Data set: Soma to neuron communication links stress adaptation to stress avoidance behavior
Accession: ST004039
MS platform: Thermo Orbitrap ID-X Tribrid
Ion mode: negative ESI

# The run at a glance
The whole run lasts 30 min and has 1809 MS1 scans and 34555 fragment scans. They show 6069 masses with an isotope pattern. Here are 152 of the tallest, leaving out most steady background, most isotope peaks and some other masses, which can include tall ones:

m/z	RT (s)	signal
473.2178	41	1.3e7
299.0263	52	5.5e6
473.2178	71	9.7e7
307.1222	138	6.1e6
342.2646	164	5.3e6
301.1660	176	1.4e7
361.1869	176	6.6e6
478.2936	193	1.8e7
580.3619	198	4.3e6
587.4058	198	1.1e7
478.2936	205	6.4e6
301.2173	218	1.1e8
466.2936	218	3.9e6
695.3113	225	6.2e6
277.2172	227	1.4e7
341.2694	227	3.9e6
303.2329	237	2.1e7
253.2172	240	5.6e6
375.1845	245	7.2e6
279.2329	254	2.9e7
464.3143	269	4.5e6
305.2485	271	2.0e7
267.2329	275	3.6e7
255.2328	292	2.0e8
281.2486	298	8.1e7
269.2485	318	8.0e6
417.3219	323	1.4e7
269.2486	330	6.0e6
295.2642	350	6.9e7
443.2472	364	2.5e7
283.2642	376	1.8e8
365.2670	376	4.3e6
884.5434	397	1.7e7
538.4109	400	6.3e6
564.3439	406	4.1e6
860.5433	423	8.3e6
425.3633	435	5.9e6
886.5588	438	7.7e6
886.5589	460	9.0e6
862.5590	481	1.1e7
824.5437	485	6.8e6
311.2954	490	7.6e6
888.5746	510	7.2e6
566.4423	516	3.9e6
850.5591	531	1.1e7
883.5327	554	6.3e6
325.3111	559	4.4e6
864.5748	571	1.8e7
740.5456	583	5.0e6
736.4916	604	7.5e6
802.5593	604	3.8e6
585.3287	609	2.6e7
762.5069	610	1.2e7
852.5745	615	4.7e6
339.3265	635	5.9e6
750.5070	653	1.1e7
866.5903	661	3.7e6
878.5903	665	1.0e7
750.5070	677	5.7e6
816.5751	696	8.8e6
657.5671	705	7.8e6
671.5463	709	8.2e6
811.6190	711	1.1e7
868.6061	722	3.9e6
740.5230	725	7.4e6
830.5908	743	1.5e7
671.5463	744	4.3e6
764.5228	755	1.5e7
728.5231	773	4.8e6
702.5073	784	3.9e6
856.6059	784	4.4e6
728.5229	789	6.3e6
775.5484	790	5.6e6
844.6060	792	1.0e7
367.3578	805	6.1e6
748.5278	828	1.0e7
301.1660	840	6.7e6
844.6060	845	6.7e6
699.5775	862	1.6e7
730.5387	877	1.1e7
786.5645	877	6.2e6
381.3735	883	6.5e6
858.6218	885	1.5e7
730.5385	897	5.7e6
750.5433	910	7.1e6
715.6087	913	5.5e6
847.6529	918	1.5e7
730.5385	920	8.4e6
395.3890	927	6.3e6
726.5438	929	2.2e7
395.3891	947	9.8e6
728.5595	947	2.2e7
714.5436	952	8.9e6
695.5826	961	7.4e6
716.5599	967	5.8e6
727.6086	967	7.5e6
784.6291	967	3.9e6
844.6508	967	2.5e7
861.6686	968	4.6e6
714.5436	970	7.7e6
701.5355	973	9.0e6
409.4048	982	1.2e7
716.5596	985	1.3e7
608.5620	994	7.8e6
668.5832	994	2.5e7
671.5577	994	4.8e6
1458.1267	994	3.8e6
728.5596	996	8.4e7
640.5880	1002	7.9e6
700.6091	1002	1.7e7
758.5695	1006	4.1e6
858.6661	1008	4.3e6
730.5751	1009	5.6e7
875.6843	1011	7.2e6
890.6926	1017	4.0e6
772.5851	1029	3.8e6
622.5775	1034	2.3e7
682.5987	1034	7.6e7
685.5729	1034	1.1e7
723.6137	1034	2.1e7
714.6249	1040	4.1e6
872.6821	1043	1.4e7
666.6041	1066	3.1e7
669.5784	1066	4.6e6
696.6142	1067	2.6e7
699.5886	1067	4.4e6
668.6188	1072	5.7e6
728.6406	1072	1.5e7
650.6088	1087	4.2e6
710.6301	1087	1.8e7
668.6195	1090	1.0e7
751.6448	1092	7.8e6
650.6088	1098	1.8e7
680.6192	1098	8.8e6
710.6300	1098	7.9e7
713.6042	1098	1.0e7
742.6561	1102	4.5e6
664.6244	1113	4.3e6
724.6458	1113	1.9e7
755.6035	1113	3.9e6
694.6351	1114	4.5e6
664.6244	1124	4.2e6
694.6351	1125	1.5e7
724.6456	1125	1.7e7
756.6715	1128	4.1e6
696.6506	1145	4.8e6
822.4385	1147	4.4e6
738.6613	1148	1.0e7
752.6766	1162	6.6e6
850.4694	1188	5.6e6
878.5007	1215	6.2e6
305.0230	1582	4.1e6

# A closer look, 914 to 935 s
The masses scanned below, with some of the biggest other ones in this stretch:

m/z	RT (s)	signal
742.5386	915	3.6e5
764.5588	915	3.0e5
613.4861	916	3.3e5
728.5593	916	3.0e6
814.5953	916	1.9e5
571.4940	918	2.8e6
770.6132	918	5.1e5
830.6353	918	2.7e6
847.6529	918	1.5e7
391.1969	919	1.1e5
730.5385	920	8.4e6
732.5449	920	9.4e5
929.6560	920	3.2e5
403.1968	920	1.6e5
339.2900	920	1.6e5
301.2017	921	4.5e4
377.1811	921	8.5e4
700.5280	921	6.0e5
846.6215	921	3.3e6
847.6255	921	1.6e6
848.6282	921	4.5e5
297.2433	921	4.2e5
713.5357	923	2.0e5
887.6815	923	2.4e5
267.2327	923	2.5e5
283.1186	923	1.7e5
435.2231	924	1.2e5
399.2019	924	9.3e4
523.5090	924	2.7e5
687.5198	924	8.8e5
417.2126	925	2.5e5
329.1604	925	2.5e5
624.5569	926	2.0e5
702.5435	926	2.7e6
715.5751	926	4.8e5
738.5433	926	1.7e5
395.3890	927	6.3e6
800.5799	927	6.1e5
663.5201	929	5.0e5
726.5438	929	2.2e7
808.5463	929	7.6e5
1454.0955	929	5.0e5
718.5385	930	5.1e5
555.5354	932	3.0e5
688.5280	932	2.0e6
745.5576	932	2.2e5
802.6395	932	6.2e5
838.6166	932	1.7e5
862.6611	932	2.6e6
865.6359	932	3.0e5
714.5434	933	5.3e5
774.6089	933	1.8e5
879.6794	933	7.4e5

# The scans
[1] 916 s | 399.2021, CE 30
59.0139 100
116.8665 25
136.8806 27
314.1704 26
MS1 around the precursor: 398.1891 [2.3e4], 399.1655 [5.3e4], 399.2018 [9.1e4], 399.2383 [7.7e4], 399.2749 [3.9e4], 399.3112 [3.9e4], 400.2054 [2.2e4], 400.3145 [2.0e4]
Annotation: Ion formula probably C20H31O8-. The spectrum may be mixed.
Fragment ions:
- m/z 59.0139 C2H3O2-

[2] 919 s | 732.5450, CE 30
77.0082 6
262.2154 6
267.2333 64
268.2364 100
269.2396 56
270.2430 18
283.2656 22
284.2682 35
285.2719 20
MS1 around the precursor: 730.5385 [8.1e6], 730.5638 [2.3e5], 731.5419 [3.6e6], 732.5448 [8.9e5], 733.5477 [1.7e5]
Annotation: Ion formula probably C40H77NO8P-. What was isolated is the M+2 isotope of that ion.

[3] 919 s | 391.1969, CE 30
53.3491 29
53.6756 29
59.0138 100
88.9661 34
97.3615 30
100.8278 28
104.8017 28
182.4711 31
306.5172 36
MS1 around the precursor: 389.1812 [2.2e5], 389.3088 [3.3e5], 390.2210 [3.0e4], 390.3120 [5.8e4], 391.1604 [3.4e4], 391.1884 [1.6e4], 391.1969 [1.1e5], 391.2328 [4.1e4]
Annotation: Composition C18H31O9-; not identified further. A better scan would help confirm this. Some main peaks are unassigned, so the spectrum may be mixed.

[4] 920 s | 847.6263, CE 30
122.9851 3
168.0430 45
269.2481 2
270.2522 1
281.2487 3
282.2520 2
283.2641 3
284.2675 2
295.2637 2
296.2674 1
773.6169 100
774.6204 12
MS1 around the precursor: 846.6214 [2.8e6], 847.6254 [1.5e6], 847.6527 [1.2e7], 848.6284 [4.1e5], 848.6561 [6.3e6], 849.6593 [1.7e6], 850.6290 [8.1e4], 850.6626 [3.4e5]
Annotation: Ion formula probably C46H89NO10P-. What was isolated is the M+1 isotope of that ion. The spectrum may be mixed.

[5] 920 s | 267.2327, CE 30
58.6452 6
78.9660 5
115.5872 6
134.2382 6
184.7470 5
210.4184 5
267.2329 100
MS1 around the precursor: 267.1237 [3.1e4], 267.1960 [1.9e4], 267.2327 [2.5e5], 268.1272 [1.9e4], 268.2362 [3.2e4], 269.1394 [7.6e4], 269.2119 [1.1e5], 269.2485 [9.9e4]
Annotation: Ion formula probably C17H31O2-. A better scan would help confirm this.

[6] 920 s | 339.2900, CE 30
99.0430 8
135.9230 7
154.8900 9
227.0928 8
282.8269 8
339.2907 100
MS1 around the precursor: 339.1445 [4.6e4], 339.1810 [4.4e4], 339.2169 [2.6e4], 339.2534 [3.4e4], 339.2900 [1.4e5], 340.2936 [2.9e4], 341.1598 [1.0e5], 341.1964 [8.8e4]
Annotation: Ion formula probably C21H39O3-. The spectrum may be mixed.

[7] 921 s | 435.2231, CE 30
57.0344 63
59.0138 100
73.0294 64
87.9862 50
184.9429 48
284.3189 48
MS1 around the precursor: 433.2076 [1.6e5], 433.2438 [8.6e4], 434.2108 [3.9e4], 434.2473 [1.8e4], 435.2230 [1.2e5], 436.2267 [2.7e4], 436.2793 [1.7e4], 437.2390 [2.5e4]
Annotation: Ion formula probably C20H35O10-.
Fragment ions:
- m/z 57.0344 C3H5O-
- m/z 59.0138 C2H3O2-
- m/z 73.0294 C3H5O2-

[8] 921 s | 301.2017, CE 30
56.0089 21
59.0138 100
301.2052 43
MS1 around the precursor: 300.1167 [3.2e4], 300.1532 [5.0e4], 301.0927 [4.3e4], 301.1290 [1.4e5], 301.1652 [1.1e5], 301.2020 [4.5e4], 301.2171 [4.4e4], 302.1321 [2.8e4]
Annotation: Composition C16H29O5-; not identified further. A better scan would help confirm this. The spectrum may be mixed.
Fragment ions:
- m/z 59.0138 C2H3O2-
- m/z 301.2052 C16H29O5- (precursor)

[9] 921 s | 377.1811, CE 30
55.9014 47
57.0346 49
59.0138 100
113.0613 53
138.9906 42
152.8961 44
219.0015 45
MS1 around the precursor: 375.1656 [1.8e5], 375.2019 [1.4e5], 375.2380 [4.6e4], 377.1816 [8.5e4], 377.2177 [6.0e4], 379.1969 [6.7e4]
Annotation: Ion formula probably C17H29O9-. A better scan would help confirm this.
Fragment ions:
- m/z 57.0346 C3H5O-
- m/z 59.0138 C2H3O2-
- m/z 113.0613 C6H9O2-

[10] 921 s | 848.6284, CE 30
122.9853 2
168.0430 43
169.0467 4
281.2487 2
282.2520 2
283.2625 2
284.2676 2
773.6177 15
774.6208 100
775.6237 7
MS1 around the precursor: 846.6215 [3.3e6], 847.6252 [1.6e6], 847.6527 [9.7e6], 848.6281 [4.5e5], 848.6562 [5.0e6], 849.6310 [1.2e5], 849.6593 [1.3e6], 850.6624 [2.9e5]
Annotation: Ion formula probably C46H89NO10P-. What was isolated is the M+2 isotope of that ion. The spectrum may be mixed.

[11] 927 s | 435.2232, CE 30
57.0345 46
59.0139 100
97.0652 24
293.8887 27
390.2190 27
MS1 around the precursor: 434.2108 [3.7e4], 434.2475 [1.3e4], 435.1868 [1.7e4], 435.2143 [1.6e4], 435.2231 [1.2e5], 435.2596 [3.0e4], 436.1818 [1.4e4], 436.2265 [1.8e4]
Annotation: Ion formula probably C20H35O10-.
Fragment ions:
- m/z 57.0345 C3H5O-
- m/z 59.0139 C2H3O2-
- m/z 97.0652 C6H9O-

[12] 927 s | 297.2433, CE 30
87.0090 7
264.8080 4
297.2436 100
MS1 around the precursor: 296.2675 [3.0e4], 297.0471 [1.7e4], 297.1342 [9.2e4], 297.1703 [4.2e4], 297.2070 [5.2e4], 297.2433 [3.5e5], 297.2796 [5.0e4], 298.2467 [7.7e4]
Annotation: Composition C18H33O3-; not identified further. A better scan would help confirm this.
Fragment ions:
- m/z 87.0090 C3H3O3-
- m/z 297.2436 C18H33O3- (precursor)

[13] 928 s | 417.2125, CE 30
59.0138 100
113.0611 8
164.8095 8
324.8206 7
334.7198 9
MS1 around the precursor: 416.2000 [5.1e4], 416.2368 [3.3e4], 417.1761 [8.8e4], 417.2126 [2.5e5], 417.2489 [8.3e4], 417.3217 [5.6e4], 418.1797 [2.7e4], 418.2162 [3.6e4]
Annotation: Ion formula probably C20H33O9-.
Fragment ions:
- m/z 59.0138 C2H3O2-
- m/z 113.0611 C6H9O2-

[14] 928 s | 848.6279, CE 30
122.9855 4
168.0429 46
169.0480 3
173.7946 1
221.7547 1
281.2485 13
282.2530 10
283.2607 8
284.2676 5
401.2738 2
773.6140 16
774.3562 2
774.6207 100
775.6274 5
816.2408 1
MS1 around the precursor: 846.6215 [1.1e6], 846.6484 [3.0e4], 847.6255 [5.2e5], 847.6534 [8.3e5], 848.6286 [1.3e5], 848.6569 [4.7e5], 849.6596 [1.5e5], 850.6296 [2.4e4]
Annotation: Ion formula probably C46H89NO10P-. What was isolated is the M+2 isotope of that ion. The spectrum may be mixed.

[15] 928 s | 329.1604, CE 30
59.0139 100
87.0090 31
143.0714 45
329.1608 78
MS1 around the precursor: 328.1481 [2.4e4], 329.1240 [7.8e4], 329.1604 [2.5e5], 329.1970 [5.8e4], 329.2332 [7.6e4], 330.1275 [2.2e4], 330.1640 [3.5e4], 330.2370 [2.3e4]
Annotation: Ion formula probably C16H25O7-. A better scan would help confirm this.
Fragment ions:
- m/z 59.0139 C2H3O2-
- m/z 87.0090 C3H3O3-
- m/z 143.0714 C7H11O3-
- m/z 329.1608 C16H25O7- (precursor)

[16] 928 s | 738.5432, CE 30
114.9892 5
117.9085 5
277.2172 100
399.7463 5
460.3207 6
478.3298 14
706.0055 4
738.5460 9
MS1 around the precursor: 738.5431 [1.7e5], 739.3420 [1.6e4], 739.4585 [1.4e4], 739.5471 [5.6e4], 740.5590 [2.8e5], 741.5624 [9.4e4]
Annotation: Ion formula probably C42H77NO7P-.
Fragment ions:
- m/z 277.2172 C18H29O2-
- m/z 460.3207 C24H47NO5P-
- m/z 478.3298 C24H49NO6P-
- m/z 738.5460 C42H77NO7P- (precursor)

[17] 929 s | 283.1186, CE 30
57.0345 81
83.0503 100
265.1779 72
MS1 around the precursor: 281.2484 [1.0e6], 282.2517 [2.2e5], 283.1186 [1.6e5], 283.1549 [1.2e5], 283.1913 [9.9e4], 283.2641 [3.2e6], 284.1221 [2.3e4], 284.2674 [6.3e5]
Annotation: Ion formula probably C14H19O6-. The spectrum may be mixed.
Fragment ions:
- m/z 57.0345 C3H5O-
- m/z 83.0503 C5H7O-

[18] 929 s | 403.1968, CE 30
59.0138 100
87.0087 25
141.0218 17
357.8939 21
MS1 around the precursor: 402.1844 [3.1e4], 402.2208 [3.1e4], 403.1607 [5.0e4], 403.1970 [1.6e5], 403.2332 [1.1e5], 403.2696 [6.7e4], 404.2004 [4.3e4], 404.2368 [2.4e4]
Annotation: Ion formula probably C19H31O9-. The spectrum may be mixed.
Fragment ions:
- m/z 59.0138 C2H3O2-
- m/z 87.0087 C3H3O3-

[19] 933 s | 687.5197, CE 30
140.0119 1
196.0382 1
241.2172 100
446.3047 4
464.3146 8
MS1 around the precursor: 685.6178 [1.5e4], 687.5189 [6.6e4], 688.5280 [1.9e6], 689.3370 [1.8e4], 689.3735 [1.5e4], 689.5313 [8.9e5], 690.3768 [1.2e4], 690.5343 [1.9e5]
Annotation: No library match. No formula scored well.

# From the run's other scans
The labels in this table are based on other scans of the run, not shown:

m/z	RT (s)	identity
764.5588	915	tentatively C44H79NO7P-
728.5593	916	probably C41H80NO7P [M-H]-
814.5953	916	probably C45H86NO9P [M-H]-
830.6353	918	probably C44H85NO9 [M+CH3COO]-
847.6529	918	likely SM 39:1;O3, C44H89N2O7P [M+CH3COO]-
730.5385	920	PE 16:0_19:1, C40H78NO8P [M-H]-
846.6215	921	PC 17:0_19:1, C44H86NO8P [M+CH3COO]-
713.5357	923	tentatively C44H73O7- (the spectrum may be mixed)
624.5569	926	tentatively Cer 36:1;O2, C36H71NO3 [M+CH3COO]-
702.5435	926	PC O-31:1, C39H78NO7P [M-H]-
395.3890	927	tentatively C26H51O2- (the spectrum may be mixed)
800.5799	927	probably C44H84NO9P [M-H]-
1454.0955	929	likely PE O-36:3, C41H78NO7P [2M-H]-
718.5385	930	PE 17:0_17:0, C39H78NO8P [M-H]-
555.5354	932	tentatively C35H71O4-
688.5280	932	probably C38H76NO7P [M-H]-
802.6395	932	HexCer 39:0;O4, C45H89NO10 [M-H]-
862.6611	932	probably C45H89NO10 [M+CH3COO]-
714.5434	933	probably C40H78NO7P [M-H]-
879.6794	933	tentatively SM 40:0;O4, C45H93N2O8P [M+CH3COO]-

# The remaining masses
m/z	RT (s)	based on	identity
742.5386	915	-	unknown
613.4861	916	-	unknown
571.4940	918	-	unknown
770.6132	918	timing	probably [M-H]- of the molecule that gives 830.6353 (C44H85NO9)
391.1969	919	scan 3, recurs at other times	probably C18H31O9- (the spectrum may be mixed) (perhaps background, or a peak's tail)
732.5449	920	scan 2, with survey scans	probably an isotope peak of 730.5385
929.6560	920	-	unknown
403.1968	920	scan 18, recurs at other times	tentatively C19H31O9- (the spectrum may be mixed) (perhaps background, or a peak's tail)
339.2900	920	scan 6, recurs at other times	tentatively C21H39O3- (the spectrum may be mixed) (perhaps background, or a peak's tail)
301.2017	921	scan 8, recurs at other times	probably C16H29O5- (the spectrum may be mixed) (perhaps background, or a peak's tail)
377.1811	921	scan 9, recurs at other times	tentatively C17H29O9- (perhaps background, or a peak's tail)
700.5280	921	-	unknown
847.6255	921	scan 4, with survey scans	probably an isotope peak of 846.6215
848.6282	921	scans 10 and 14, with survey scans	probably an isotope peak of 846.6215
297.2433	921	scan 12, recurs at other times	probably C18H33O3- (perhaps background, or a peak's tail)
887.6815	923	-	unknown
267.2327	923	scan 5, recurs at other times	tentatively C17H31O2- (perhaps background, or a peak's tail)
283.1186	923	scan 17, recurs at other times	tentatively C14H19O6- (the spectrum may be mixed) (perhaps background, or a peak's tail)
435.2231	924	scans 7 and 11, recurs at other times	tentatively C20H35O10- (perhaps background, or a peak's tail)
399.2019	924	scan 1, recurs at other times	tentatively C20H31O8- (the spectrum may be mixed) (perhaps background, or a peak's tail)
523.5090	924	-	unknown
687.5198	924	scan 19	unknown
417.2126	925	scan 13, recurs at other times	tentatively C20H33O9- (perhaps background, or a peak's tail)
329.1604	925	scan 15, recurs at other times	tentatively C16H25O7- (perhaps background, or a peak's tail)
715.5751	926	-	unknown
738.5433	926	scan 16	tentatively C42H77NO7P-
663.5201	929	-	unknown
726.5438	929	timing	probably [M-H]- of the molecule that gives 1454.0955 (likely PE O-36:3)
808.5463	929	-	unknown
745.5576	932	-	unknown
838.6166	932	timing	probably [M+Cl]- of the molecule that gives 802.6395 (HexCer 39:0;O4)
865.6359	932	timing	probably [M+NO3]- of the molecule that gives 802.6395 (HexCer 39:0;O4)
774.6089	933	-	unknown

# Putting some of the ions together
- At 918 s, 2 masses probably come from one molecule, C44H85NO9: 830.6353 [M+CH3COO]- and 770.6132 [M-H]-.
- At 929 s, 2 masses probably come from one molecule, likely PE O-36:3 (C41H78NO7P): 1454.0955 [2M-H]- and 726.5438 [M-H]-.
- At 932 s, 3 masses probably come from one molecule, HexCer 39:0;O4 (C45H89NO10): 802.6395 [M-H]-, 838.6166 [M+Cl]- and 865.6359 [M+NO3]-.